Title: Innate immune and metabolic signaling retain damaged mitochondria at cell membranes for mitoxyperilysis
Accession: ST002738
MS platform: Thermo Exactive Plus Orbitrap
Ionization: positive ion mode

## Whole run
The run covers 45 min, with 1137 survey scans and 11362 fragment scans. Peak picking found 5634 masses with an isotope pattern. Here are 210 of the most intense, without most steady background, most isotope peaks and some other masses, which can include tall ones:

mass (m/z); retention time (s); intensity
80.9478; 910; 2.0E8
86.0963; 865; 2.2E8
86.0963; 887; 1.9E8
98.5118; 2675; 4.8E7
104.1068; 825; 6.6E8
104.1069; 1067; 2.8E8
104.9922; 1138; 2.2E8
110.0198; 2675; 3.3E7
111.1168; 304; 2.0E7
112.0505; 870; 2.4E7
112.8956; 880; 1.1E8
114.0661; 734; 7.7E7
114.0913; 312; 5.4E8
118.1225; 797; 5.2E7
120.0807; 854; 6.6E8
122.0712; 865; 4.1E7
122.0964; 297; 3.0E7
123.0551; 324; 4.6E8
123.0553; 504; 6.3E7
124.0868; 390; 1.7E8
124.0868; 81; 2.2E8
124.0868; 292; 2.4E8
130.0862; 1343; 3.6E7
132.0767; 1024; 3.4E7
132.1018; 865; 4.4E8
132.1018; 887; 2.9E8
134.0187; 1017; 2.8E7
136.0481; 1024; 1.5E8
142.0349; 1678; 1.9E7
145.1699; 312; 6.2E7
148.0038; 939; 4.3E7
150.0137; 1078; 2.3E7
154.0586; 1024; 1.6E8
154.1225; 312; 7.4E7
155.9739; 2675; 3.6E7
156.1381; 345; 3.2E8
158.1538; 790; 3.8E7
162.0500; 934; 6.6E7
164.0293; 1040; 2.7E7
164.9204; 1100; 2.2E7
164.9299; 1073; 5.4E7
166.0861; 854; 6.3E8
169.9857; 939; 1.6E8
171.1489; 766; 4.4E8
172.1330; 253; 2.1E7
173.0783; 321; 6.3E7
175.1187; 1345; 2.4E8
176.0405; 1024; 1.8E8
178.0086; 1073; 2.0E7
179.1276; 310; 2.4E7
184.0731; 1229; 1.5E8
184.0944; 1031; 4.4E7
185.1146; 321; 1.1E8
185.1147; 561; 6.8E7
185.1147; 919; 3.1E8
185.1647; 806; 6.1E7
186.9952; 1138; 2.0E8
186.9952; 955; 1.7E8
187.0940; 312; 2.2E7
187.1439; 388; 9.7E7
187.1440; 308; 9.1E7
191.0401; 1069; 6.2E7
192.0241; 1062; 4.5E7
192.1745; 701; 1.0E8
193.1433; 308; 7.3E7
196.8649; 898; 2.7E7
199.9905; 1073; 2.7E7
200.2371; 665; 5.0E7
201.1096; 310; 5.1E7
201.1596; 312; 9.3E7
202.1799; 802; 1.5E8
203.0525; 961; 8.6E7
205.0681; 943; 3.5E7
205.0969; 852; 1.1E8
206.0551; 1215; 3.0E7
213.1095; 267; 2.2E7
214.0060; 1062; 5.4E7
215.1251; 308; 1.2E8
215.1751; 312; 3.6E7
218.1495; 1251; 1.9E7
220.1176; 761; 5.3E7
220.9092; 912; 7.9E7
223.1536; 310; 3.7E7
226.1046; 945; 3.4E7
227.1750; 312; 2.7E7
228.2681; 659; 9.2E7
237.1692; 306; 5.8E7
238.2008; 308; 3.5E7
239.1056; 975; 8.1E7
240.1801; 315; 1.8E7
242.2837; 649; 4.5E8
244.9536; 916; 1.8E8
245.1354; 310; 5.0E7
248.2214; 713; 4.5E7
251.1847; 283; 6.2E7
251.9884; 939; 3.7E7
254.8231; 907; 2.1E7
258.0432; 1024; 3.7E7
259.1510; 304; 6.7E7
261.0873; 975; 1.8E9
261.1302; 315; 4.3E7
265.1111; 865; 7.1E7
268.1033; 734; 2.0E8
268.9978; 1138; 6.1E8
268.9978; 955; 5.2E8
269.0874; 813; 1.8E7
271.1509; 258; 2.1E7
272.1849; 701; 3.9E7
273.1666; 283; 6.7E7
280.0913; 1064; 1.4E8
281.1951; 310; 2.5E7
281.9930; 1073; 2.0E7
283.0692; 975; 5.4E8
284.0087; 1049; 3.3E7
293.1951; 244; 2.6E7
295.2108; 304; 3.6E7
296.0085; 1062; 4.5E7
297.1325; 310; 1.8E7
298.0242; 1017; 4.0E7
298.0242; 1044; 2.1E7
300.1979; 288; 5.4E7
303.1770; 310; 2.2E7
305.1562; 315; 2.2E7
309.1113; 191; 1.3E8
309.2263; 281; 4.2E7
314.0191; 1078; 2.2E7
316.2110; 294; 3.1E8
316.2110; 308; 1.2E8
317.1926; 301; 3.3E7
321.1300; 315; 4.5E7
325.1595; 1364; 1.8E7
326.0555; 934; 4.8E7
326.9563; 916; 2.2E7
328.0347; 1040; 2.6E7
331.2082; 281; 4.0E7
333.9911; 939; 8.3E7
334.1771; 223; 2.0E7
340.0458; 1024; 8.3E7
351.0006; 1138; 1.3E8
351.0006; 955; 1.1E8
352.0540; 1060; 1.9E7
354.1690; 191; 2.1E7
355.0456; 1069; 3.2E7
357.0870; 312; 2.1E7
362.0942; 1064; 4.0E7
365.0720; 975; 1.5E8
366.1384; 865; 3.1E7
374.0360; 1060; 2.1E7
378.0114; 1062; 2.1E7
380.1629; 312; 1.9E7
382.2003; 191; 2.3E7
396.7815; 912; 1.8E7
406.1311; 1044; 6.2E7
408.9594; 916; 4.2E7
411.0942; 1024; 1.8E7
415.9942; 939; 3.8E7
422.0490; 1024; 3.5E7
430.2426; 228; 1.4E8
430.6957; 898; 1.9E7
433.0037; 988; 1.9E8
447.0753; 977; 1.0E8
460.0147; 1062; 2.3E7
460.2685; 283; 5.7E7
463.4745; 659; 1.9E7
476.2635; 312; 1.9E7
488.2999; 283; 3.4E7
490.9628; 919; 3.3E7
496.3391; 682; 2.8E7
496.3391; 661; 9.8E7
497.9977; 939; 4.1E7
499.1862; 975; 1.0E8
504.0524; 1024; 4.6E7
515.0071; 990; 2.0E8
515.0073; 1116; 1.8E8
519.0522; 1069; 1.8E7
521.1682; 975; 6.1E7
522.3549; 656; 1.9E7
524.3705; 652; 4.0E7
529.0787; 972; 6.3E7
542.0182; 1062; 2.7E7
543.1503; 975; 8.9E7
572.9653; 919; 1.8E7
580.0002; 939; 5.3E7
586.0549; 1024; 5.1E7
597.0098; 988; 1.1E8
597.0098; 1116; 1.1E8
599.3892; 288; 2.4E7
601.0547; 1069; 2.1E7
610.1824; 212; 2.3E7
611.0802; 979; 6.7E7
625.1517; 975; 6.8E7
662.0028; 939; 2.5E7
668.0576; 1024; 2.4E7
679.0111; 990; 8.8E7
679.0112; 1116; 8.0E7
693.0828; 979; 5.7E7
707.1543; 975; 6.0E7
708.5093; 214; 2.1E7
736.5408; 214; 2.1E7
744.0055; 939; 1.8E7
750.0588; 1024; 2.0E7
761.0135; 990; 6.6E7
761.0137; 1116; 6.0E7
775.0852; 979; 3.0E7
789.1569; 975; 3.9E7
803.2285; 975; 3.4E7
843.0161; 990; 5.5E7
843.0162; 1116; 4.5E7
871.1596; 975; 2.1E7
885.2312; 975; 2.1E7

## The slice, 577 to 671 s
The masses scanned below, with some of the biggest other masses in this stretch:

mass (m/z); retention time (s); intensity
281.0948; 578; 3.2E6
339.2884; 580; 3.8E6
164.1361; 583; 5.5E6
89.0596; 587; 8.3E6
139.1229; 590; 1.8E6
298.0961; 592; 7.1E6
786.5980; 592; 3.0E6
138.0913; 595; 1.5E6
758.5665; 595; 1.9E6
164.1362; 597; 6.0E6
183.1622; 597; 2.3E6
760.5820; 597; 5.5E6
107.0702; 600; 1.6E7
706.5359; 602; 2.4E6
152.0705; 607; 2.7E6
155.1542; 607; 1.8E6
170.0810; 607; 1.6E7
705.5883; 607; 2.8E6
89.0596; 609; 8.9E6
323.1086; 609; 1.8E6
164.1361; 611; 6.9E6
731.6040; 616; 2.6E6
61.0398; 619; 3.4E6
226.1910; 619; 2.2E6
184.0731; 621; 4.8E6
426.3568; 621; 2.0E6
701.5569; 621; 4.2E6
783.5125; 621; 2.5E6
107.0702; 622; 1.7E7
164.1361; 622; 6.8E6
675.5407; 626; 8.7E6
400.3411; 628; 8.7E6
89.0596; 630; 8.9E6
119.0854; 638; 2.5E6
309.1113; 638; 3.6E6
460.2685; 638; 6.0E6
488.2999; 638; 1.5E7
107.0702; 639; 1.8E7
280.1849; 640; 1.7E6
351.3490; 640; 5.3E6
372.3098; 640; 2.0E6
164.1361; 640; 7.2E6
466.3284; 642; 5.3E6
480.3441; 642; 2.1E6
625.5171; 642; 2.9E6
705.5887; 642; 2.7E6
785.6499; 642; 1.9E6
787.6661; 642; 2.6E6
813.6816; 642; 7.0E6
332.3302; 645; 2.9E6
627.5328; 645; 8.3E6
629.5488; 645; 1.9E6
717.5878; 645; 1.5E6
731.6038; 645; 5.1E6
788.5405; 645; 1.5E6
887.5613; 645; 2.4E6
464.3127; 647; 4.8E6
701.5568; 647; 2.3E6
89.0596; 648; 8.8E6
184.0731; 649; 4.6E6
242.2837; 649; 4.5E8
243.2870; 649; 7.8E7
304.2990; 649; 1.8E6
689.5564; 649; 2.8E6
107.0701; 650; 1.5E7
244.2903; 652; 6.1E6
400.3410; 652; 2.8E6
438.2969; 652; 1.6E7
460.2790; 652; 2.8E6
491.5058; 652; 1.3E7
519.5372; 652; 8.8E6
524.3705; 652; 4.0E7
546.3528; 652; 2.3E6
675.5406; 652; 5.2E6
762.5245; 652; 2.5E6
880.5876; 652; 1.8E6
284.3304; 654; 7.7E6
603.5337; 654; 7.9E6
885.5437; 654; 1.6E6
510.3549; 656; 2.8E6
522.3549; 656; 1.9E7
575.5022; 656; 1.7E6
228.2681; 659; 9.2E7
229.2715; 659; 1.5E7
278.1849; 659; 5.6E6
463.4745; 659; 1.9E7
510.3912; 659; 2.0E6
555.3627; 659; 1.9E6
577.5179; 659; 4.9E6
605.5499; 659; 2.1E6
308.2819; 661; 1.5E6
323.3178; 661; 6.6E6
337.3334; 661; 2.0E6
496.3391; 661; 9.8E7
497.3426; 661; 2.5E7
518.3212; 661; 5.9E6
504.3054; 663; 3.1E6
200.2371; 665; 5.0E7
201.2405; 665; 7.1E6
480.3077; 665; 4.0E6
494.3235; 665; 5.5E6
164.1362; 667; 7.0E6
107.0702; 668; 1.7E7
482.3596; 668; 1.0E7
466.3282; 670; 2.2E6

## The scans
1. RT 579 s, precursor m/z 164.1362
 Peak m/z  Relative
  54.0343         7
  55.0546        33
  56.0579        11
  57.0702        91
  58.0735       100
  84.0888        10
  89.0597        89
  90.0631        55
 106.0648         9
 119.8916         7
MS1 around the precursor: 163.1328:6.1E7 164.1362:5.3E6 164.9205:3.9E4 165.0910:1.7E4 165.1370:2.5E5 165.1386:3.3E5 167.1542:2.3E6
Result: No confident formula. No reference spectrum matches.

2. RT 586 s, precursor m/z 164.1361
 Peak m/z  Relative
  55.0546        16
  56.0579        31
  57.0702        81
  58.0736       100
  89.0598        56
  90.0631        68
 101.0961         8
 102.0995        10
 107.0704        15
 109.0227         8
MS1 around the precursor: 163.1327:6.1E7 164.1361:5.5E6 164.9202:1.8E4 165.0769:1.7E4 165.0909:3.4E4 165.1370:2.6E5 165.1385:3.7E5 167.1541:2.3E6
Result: No confident formula. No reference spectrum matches.

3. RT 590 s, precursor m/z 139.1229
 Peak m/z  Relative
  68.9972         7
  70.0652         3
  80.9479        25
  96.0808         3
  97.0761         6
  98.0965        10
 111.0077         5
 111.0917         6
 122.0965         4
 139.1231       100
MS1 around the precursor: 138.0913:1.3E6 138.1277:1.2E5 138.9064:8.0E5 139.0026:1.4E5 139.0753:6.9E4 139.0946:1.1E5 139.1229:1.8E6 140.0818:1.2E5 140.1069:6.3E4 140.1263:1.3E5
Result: The ion is C8H15N2+. A better scan would help confirm this.

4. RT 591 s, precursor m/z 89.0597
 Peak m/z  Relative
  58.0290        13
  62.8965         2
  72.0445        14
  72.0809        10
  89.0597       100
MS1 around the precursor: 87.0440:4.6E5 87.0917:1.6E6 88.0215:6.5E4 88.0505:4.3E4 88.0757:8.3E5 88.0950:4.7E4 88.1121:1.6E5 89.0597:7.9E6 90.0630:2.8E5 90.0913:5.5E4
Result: Tentative composition C4H9O2+. This ion alone may not settle the call.

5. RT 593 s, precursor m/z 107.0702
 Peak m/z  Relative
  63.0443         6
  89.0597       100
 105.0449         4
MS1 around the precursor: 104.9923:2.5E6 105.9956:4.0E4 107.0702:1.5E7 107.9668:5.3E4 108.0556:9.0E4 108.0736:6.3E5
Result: Likely formula C4H10O3 ([M+H]+, ion C4H11O3+). Confidence 0.73.
Possible structures for C4H10O3 [M+H]+ (probability): Diethylene glycol, OCCOCCO: 41% | 1,2,4-Butanetriol, OCCC(O)CO: 21% | 3-methoxypropane-1,2-diol, COCC(O)CO: 9% | not listed: 29%
Peak formulas, by exact mass: m/z 89.0597 C4H9O2+ loss of H2O | m/z 63.0443 C2H7O2+ loss of C2H4O

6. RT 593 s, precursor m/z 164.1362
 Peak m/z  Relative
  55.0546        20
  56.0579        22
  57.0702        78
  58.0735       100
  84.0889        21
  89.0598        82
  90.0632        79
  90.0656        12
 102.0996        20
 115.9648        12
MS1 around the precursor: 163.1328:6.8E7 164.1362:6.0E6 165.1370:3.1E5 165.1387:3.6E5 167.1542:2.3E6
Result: No confident formula. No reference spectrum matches.

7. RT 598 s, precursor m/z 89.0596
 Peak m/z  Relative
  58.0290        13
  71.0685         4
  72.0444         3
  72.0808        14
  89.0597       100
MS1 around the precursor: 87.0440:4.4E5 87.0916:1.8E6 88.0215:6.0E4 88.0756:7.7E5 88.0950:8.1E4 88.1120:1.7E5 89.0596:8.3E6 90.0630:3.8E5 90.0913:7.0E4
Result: The ion is C4H9O2+. This ion alone may not settle the call.

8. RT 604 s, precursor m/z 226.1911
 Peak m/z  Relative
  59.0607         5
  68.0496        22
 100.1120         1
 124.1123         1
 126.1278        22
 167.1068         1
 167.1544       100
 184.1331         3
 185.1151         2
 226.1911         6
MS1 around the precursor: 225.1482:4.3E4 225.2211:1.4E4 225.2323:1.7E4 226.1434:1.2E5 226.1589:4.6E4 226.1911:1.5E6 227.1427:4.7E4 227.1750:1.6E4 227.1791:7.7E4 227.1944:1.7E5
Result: Tentative composition C12H24N3O+. This ion alone may not settle the call. Confidence 0.77.
Peak formulas, by exact mass: m/z 226.1911 precursor | m/z 167.1544 C10H19N2+ loss of C2H5NO | m/z 126.1278 C8H16N+ | m/z 68.0496 C4H6N+ | m/z 59.0607 C2H7N2+

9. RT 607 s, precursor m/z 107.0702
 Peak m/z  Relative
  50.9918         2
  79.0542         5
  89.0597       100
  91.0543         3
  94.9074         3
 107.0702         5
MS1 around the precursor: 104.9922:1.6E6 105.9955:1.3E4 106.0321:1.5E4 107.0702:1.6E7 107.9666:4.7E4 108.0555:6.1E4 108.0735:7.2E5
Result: Tentatively Diethylene glycol, OCCOCCO or a related isomer (C4H10O3, [M+H]+). Confidence 0.52. Class: Organooxygen compounds.
Possible structures for C4H10O3 [M+H]+ (probability): Diethylene glycol, OCCOCCO: 47% | not listed: 53%
Peak formulas, by exact mass: m/z 107.0702 precursor | m/z 89.0597 C4H9O2+ loss of H2O

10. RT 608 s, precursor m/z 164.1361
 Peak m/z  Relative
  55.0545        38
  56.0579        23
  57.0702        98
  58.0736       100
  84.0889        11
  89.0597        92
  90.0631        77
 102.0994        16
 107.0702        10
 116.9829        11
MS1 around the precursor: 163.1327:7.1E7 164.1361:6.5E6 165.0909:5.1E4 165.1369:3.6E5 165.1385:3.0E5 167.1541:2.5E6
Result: No confident formula. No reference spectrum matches.

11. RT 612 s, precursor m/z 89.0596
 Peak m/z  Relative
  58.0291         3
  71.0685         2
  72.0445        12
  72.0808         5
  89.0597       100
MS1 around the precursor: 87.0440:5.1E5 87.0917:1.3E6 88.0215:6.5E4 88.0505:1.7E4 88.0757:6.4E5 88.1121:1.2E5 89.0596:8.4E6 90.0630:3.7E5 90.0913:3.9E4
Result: Tentative composition C4H9O2+. May be an in-source fragment.

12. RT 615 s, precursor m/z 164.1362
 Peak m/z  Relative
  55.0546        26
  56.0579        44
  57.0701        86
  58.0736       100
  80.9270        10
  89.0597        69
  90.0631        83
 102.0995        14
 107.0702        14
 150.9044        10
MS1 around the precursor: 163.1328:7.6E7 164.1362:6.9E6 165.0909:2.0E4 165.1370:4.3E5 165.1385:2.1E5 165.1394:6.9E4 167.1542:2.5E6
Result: No confident formula. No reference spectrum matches.

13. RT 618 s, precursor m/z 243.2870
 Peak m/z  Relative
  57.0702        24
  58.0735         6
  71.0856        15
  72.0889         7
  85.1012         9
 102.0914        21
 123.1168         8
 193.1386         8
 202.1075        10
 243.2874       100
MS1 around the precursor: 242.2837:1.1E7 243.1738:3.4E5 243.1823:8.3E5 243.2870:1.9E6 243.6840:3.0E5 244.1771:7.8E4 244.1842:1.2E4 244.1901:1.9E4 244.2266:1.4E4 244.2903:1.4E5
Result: The ion is C16H36N+. The selected precursor is its M+1 isotope peak.

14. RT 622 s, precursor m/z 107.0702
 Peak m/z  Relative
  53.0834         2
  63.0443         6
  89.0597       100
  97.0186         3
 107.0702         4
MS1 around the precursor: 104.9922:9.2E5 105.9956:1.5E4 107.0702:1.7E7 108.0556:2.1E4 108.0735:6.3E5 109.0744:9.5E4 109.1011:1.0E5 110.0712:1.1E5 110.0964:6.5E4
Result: Likely formula C4H10O3 ([M+H]+, ion C4H11O3+). Confidence 0.77.
Possible structures for C4H10O3 [M+H]+ (probability): Diethylene glycol, OCCOCCO: 37% | 1,2,4-Butanetriol, OCCC(O)CO: 22% | 3-methoxypropane-1,2-diol, COCC(O)CO: 12% | 1-Deoxy-threitol, CC(O)C(O)CO: 8% | not listed: 21%
Peak formulas, by exact mass: m/z 107.0702 precursor | m/z 89.0597 C4H9O2+ loss of H2O | m/z 63.0443 C2H7O2+ loss of C2H4O

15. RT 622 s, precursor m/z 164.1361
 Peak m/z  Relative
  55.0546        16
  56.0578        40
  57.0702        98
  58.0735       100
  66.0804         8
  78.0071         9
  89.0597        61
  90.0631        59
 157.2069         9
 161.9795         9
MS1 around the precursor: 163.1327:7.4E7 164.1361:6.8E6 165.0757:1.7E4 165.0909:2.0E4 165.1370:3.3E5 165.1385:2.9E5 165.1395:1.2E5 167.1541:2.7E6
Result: No confident formula. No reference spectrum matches.

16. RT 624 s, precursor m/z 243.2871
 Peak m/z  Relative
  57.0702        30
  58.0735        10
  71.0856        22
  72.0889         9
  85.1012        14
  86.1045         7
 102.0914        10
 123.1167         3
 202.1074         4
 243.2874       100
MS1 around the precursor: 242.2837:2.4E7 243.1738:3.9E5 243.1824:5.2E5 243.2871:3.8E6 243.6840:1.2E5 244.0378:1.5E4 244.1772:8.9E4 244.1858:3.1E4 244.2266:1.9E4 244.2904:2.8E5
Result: The ion is C16H36N+. Confidence 0.98. Class: Organonitrogen compounds. The selected precursor is its M+1 isotope peak.

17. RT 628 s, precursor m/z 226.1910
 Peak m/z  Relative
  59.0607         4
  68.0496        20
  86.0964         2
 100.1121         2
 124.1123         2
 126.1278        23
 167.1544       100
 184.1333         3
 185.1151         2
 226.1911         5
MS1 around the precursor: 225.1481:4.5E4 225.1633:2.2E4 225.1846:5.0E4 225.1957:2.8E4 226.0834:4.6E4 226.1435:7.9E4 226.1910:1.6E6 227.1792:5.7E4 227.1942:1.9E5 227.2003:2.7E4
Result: Tentative composition C12H24N3O+. This ion alone may not settle the call. Confidence 0.84.
Peak formulas, by exact mass: m/z 226.1911 precursor | m/z 167.1544 C10H19N2+ loss of C2H5NO | m/z 126.1278 C8H16N+ | m/z 68.0496 C4H6N+ | m/z 59.0607 C2H7N2+

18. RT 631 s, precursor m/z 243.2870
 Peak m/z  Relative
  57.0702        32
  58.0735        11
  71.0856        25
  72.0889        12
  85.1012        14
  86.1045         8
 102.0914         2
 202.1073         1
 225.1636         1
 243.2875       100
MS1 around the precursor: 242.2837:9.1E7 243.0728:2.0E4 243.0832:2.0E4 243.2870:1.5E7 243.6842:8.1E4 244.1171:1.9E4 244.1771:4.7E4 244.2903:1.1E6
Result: The ion is C16H36N+. Confidence 0.98. Class: Organonitrogen compounds. The selected precursor is its M+1 isotope peak.

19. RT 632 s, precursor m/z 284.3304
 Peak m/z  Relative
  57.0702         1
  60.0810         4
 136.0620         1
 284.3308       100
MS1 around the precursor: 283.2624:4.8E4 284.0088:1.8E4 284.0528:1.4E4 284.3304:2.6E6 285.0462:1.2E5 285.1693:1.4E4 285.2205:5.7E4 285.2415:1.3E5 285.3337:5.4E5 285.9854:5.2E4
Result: Likely cetrimonium, CCCCCCCCCCCCCCCC[N+](C)(C)C or a close isomer (C19H42N, [M]+). Confidence 0.74. Class: Organonitrogen compounds.
Possible structures for C19H42N [M]+ (probability): cetrimonium, CCCCCCCCCCCCCCCC[N+](C)(C)C: 48% | hexadecan-8-yl(trimethyl)azanium, CCCCCCCCC(CCCCCCC)[N+](C)(C)C: 3% | not listed: 49%
Peak formulas, by exact mass: m/z 284.3308 precursor | m/z 60.0810 C3H10N+ | m/z 57.0702 C4H9+

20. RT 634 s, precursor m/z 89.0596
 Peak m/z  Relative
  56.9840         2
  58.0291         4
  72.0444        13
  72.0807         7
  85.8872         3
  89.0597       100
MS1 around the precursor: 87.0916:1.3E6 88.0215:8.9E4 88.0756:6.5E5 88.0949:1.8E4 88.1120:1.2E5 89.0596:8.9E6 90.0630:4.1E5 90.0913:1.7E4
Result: Tentative composition C4H9O2+. May be an in-source fragment.

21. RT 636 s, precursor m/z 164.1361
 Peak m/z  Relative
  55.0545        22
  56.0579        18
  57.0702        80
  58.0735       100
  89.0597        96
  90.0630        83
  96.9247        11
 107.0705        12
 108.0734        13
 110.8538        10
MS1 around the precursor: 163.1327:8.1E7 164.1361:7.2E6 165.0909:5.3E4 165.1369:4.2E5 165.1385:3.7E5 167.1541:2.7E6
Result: Mass differences fit C4H8 to 108.0734. No confident formula. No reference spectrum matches.

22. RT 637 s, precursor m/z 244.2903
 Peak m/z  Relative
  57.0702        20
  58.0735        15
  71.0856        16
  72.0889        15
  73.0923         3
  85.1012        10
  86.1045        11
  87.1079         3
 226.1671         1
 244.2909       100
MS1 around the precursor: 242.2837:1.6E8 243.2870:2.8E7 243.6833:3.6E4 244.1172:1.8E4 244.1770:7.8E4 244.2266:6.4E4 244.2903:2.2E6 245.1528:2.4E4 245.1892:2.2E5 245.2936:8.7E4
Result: Tentative composition C16H36N+. The selected precursor is its M+2 isotope peak.

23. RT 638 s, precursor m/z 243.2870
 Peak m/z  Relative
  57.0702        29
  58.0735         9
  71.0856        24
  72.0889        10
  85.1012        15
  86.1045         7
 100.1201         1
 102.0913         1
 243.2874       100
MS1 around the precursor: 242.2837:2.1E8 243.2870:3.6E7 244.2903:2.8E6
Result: The ion is C16H36N+. Confidence 0.98. Class: Organonitrogen compounds. The selected precursor is its M+1 isotope peak.

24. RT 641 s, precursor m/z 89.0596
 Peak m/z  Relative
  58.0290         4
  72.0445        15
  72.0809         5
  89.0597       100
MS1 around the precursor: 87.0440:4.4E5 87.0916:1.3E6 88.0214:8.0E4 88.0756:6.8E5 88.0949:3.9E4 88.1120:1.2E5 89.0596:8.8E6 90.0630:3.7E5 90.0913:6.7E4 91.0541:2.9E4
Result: The ion is C4H9O2+. This ion alone may not settle the call.

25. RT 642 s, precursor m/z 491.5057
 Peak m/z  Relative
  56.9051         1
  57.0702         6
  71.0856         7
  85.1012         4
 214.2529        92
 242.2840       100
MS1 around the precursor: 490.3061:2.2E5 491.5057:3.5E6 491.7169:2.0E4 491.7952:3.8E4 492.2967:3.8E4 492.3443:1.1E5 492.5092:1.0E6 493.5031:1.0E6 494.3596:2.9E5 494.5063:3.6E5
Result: Small ions: 71.0856 C5H11+, 57.0702 C4H9+. Tentative formulas, best first: C31H63N4+ 0.21. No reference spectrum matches.

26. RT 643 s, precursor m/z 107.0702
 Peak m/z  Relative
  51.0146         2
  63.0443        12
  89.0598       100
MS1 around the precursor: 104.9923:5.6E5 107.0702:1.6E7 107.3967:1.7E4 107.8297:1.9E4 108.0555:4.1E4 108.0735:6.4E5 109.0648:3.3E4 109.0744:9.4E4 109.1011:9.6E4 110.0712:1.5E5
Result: Likely formula C4H10O3 ([M+H]+, ion C4H11O3+). Confidence 0.77.
Possible structures for C4H10O3 [M+H]+ (probability): Diethylene glycol, OCCOCCO: 41% | 1,2,4-Butanetriol, OCCC(O)CO: 19% | 1-Deoxy-threitol, CC(O)C(O)CO: 9% | 3-methoxypropane-1,2-diol, COCC(O)CO: 9% | not listed: 22%
Peak formulas, by exact mass: m/z 89.0598 C4H9O2+ loss of H2O | m/z 63.0443 C2H7O2+ loss of C2H4O

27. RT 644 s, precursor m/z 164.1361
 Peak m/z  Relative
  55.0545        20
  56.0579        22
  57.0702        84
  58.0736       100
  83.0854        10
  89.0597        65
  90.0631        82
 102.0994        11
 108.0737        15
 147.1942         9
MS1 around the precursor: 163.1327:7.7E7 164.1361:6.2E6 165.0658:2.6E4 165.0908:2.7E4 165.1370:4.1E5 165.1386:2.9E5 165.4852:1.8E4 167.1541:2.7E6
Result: Mass differences fit C4H8 to 108.0737. No confident formula. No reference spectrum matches.

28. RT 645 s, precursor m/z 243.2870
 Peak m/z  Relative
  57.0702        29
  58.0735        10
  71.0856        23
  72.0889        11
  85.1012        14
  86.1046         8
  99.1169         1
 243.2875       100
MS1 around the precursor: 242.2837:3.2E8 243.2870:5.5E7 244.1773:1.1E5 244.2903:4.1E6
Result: The ion is C16H36N+. Confidence 0.98. Class: Organonitrogen compounds. The selected precursor is its M+1 isotope peak.

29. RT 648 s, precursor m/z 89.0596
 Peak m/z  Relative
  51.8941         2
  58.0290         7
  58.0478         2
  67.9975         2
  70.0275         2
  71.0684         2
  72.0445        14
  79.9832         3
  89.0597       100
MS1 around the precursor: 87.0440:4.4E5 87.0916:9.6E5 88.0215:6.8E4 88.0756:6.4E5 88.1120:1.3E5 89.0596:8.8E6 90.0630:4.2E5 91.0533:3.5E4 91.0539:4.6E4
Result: The ion is C4H9O2+. This ion alone may not settle the call.

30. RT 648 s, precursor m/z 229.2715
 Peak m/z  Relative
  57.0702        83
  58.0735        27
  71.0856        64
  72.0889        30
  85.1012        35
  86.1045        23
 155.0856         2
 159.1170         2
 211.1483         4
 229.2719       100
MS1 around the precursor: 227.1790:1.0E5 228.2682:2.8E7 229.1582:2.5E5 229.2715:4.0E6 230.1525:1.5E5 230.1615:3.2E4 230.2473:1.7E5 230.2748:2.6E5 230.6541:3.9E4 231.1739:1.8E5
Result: The ion is C15H34N+. Confidence 0.98. Class: Organonitrogen compounds. The selected precursor is its M+1 isotope peak.

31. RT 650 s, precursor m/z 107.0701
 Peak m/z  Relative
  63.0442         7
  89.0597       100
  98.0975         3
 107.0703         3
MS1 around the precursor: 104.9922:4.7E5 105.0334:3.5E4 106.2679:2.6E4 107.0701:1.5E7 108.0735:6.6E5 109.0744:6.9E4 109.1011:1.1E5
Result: Likely formula C4H10O3 ([M+H]+, ion C4H11O3+). Confidence 0.77.
Possible structures for C4H10O3 [M+H]+ (probability): Diethylene glycol, OCCOCCO: 37% | 1,2,4-Butanetriol, OCCC(O)CO: 24% | 3-methoxypropane-1,2-diol, COCC(O)CO: 12% | 1-Deoxy-threitol, CC(O)C(O)CO: 7% | not listed: 20%
Peak formulas, by exact mass: m/z 107.0703 precursor | m/z 89.0597 C4H9O2+ loss of H2O | m/z 63.0442 C2H7O2+ loss of C2H4O

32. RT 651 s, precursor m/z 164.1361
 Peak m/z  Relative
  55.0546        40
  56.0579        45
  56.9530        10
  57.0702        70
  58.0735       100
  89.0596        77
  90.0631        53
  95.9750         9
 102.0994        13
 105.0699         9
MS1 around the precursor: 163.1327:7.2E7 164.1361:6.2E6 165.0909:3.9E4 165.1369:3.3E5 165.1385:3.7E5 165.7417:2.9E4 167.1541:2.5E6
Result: No confident formula. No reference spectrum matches.

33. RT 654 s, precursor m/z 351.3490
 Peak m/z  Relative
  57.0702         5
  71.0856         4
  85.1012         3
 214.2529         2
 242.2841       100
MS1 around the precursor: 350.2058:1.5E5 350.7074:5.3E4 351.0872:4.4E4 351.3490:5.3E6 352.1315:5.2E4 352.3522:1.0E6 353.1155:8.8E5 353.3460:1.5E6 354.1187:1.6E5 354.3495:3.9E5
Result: Tentative formulas, best first: C21H43N4+ 0.16. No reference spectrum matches.

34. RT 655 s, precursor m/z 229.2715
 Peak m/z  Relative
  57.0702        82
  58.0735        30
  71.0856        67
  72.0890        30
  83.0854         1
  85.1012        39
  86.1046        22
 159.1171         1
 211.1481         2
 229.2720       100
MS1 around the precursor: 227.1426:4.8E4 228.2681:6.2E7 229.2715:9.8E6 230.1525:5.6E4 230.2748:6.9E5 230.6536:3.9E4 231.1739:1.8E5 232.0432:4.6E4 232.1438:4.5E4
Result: The ion is C15H34N+. Confidence 0.98. Class: Organonitrogen compounds. The selected precursor is its M+1 isotope peak.

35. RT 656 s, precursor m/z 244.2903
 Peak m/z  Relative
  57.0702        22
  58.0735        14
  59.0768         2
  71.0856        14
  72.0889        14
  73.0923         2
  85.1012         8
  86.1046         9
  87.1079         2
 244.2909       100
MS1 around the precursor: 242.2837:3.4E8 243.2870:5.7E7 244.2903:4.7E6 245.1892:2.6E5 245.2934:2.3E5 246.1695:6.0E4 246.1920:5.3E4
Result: The ion is C16H36N+. Confidence 0.90. Class: Organonitrogen compounds. The selected precursor is its M+2 isotope peak.

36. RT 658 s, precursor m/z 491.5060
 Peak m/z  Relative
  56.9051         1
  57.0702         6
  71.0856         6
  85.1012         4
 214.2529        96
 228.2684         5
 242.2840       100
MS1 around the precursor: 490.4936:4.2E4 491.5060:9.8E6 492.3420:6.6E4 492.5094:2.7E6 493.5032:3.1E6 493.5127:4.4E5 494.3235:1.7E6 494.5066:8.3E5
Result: Small ions: 71.0856 C5H11+, 57.0702 C4H9+. Tentative formulas, best first: C31H63N4+ 0.21. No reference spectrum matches.

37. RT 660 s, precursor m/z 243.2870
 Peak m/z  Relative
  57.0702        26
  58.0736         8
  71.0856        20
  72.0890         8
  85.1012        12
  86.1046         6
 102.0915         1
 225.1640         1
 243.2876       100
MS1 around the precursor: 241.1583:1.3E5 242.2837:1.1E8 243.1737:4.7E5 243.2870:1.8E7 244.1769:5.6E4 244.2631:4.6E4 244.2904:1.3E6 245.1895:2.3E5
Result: The ion is C16H36N+. Confidence 0.98. Class: Organonitrogen compounds. The selected precursor is its M+1 isotope peak.

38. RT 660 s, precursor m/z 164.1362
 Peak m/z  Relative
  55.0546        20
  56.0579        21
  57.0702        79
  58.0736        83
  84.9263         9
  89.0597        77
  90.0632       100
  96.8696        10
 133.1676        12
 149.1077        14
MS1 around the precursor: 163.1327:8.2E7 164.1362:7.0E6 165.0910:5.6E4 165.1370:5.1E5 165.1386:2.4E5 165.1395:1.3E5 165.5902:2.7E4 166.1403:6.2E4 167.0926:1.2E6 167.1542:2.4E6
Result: No confident formula. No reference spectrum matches.

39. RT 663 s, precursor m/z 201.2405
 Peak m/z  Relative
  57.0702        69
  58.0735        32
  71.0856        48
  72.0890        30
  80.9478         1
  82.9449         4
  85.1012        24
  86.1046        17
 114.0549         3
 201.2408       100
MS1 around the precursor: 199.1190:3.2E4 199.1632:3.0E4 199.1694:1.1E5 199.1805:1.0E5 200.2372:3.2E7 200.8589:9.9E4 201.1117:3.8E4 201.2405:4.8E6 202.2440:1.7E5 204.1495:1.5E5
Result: The ion is C13H30N+. Confidence 0.98. Class: Organonitrogen compounds. The selected precursor is its M+1 isotope peak.

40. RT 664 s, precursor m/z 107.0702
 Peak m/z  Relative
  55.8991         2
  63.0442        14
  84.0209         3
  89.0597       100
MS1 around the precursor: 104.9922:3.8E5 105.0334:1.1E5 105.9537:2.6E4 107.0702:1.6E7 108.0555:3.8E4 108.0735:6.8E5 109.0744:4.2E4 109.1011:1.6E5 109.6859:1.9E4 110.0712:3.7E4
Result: Likely formula C4H10O3 ([M+H]+, ion C4H11O3+). Confidence 0.77.
Possible structures for C4H10O3 [M+H]+ (probability): Diethylene glycol, OCCOCCO: 41% | 1,2,4-Butanetriol, OCCC(O)CO: 20% | 3-methoxypropane-1,2-diol, COCC(O)CO: 8% | 1-Deoxy-threitol, CC(O)C(O)CO: 7% | not listed: 24%
Peak formulas, by exact mass: m/z 89.0597 C4H9O2+ loss of H2O | m/z 63.0442 C2H7O2+ loss of C2H4O

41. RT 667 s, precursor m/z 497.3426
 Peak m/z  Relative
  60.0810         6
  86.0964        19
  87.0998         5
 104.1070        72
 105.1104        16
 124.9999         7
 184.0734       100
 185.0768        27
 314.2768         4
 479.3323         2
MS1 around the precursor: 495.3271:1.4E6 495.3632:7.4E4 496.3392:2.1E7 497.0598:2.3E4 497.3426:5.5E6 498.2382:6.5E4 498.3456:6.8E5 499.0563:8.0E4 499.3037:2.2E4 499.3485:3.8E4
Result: The ion is C24H51NO7P+. Confidence 0.98. Class: Glycerophospholipids. The selected precursor is its M+1 isotope peak.

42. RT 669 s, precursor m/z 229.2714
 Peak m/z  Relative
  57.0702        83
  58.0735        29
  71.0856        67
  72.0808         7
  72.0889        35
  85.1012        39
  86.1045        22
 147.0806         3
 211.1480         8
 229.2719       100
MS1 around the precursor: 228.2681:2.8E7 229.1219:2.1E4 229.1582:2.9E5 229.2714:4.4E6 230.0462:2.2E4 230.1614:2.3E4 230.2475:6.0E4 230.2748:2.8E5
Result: The ion is C15H34N+. Confidence 0.98. Class: Organonitrogen compounds. The selected precursor is its M+1 isotope peak.

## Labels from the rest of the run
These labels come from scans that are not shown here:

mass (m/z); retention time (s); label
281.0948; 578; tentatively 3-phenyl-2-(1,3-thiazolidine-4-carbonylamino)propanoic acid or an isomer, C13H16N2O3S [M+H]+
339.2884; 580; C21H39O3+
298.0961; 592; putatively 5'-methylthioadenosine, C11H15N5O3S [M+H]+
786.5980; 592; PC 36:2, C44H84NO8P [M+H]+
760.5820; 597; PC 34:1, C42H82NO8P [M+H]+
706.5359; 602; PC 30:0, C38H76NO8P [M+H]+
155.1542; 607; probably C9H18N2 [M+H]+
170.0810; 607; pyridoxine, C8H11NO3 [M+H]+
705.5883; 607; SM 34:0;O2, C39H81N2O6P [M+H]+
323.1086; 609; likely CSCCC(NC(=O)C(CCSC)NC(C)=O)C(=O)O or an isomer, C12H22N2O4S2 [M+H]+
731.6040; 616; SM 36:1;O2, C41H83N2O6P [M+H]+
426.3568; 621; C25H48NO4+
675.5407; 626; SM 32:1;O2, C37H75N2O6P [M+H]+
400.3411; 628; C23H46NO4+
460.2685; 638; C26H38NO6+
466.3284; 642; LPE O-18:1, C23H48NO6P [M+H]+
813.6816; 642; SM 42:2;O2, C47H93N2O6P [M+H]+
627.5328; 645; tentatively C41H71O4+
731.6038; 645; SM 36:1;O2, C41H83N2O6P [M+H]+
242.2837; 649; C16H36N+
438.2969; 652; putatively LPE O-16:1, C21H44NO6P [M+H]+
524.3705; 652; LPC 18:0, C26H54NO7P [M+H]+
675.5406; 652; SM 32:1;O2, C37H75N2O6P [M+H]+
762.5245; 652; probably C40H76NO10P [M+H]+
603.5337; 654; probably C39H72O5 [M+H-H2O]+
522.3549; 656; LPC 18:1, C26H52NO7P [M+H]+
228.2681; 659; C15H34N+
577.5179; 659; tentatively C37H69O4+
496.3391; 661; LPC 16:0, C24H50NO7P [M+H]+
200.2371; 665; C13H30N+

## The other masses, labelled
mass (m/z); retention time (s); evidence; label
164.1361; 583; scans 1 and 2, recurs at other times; unknown (perhaps background, or a peak's tail)
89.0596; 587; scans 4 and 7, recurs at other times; tentatively C4H9O2+ (perhaps background, or a peak's tail)
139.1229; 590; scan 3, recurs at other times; probably C8H15N2+ (perhaps background, or a peak's tail)
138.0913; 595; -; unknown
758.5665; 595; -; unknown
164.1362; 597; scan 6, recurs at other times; unknown (perhaps background, or a peak's tail)
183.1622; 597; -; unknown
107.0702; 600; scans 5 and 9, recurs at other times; tentatively Diethylene glycol or an isomer, C4H10O3 [M+H]+, usually a lab contaminant (perhaps background, or a peak's tail)
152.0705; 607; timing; probably [M+H-H2O]+ of the molecule that gives 170.0810 (pyridoxine)
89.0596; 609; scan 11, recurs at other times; tentatively C4H9O2+ (perhaps background, or a peak's tail)
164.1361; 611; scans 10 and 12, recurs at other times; unknown (perhaps background, or a peak's tail)
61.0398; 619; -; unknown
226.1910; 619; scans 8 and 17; tentatively C12H24N3O+
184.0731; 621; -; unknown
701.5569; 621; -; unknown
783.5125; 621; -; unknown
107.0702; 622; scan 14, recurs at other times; probably C4H10O3 [M+H]+ (perhaps background, or a peak's tail)
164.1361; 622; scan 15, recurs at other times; unknown (perhaps background, or a peak's tail)
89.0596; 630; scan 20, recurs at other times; tentatively C4H9O2+ (perhaps background, or a peak's tail)
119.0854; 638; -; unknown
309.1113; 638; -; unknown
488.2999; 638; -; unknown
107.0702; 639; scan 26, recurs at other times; probably C4H10O3 [M+H]+ (perhaps background, or a peak's tail)
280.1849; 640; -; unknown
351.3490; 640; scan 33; unknown
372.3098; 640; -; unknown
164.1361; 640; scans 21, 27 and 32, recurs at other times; unknown (perhaps background, or a peak's tail)
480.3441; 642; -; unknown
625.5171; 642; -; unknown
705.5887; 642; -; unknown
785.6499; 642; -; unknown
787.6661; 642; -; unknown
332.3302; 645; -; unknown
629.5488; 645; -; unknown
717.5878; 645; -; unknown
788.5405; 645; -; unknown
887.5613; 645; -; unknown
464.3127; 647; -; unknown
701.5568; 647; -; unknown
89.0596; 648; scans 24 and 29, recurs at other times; probably C4H9O2+ (perhaps background, or a peak's tail)
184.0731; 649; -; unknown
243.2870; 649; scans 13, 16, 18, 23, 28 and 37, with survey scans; probably an isotope peak of 242.2837
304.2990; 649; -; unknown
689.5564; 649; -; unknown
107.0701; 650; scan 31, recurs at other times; probably C4H10O3 [M+H]+ (perhaps background, or a peak's tail)
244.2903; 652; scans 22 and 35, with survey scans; probably an isotope peak of 242.2837
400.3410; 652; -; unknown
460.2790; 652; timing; probably [M+Na]+ of the molecule that gives 438.2969 (putatively LPE O-16:1)
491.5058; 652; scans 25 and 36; unknown
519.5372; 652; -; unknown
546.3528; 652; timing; probably [M+Na]+ of the molecule that gives 524.3705 (LPC 18:0)
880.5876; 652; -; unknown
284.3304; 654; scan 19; likely cetrimonium or an isomer, C19H42N [M]+, usually a lab contaminant
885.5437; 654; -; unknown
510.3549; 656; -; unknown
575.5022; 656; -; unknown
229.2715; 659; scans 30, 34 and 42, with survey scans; probably an isotope peak of 228.2681
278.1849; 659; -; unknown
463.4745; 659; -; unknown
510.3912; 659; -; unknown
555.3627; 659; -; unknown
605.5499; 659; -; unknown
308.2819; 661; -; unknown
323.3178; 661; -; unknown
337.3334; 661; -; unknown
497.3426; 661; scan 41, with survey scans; probably an isotope peak of 496.3391
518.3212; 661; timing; probably [M+Na]+ of the molecule that gives 496.3391 (LPC 16:0)
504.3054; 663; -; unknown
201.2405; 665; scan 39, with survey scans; probably an isotope peak of 200.2371
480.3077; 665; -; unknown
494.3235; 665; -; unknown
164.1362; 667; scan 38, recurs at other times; unknown (perhaps background, or a peak's tail)
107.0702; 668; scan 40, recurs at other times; probably C4H10O3 [M+H]+ (perhaps background, or a peak's tail)
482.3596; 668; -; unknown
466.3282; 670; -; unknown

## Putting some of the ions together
- At 607 s, 2 masses probably come from one molecule, pyridoxine (C8H11NO3): 170.0810 [M+H]+ and 152.0705 [M+H-H2O]+.
- At 652 s, 2 masses probably come from one molecule, LPC 18:0 (C26H54NO7P): 524.3705 [M+H]+ and 546.3528 [M+Na]+.
- At 652 s, 2 masses probably come from one molecule, putatively LPE O-16:1 (C21H44NO6P): 438.2969 [M+H]+ and 460.2790 [M+Na]+.
- At 661 s, 2 masses probably come from one molecule, LPC 16:0 (C24H50NO7P): 496.3391 [M+H]+ and 518.3212 [M+Na]+.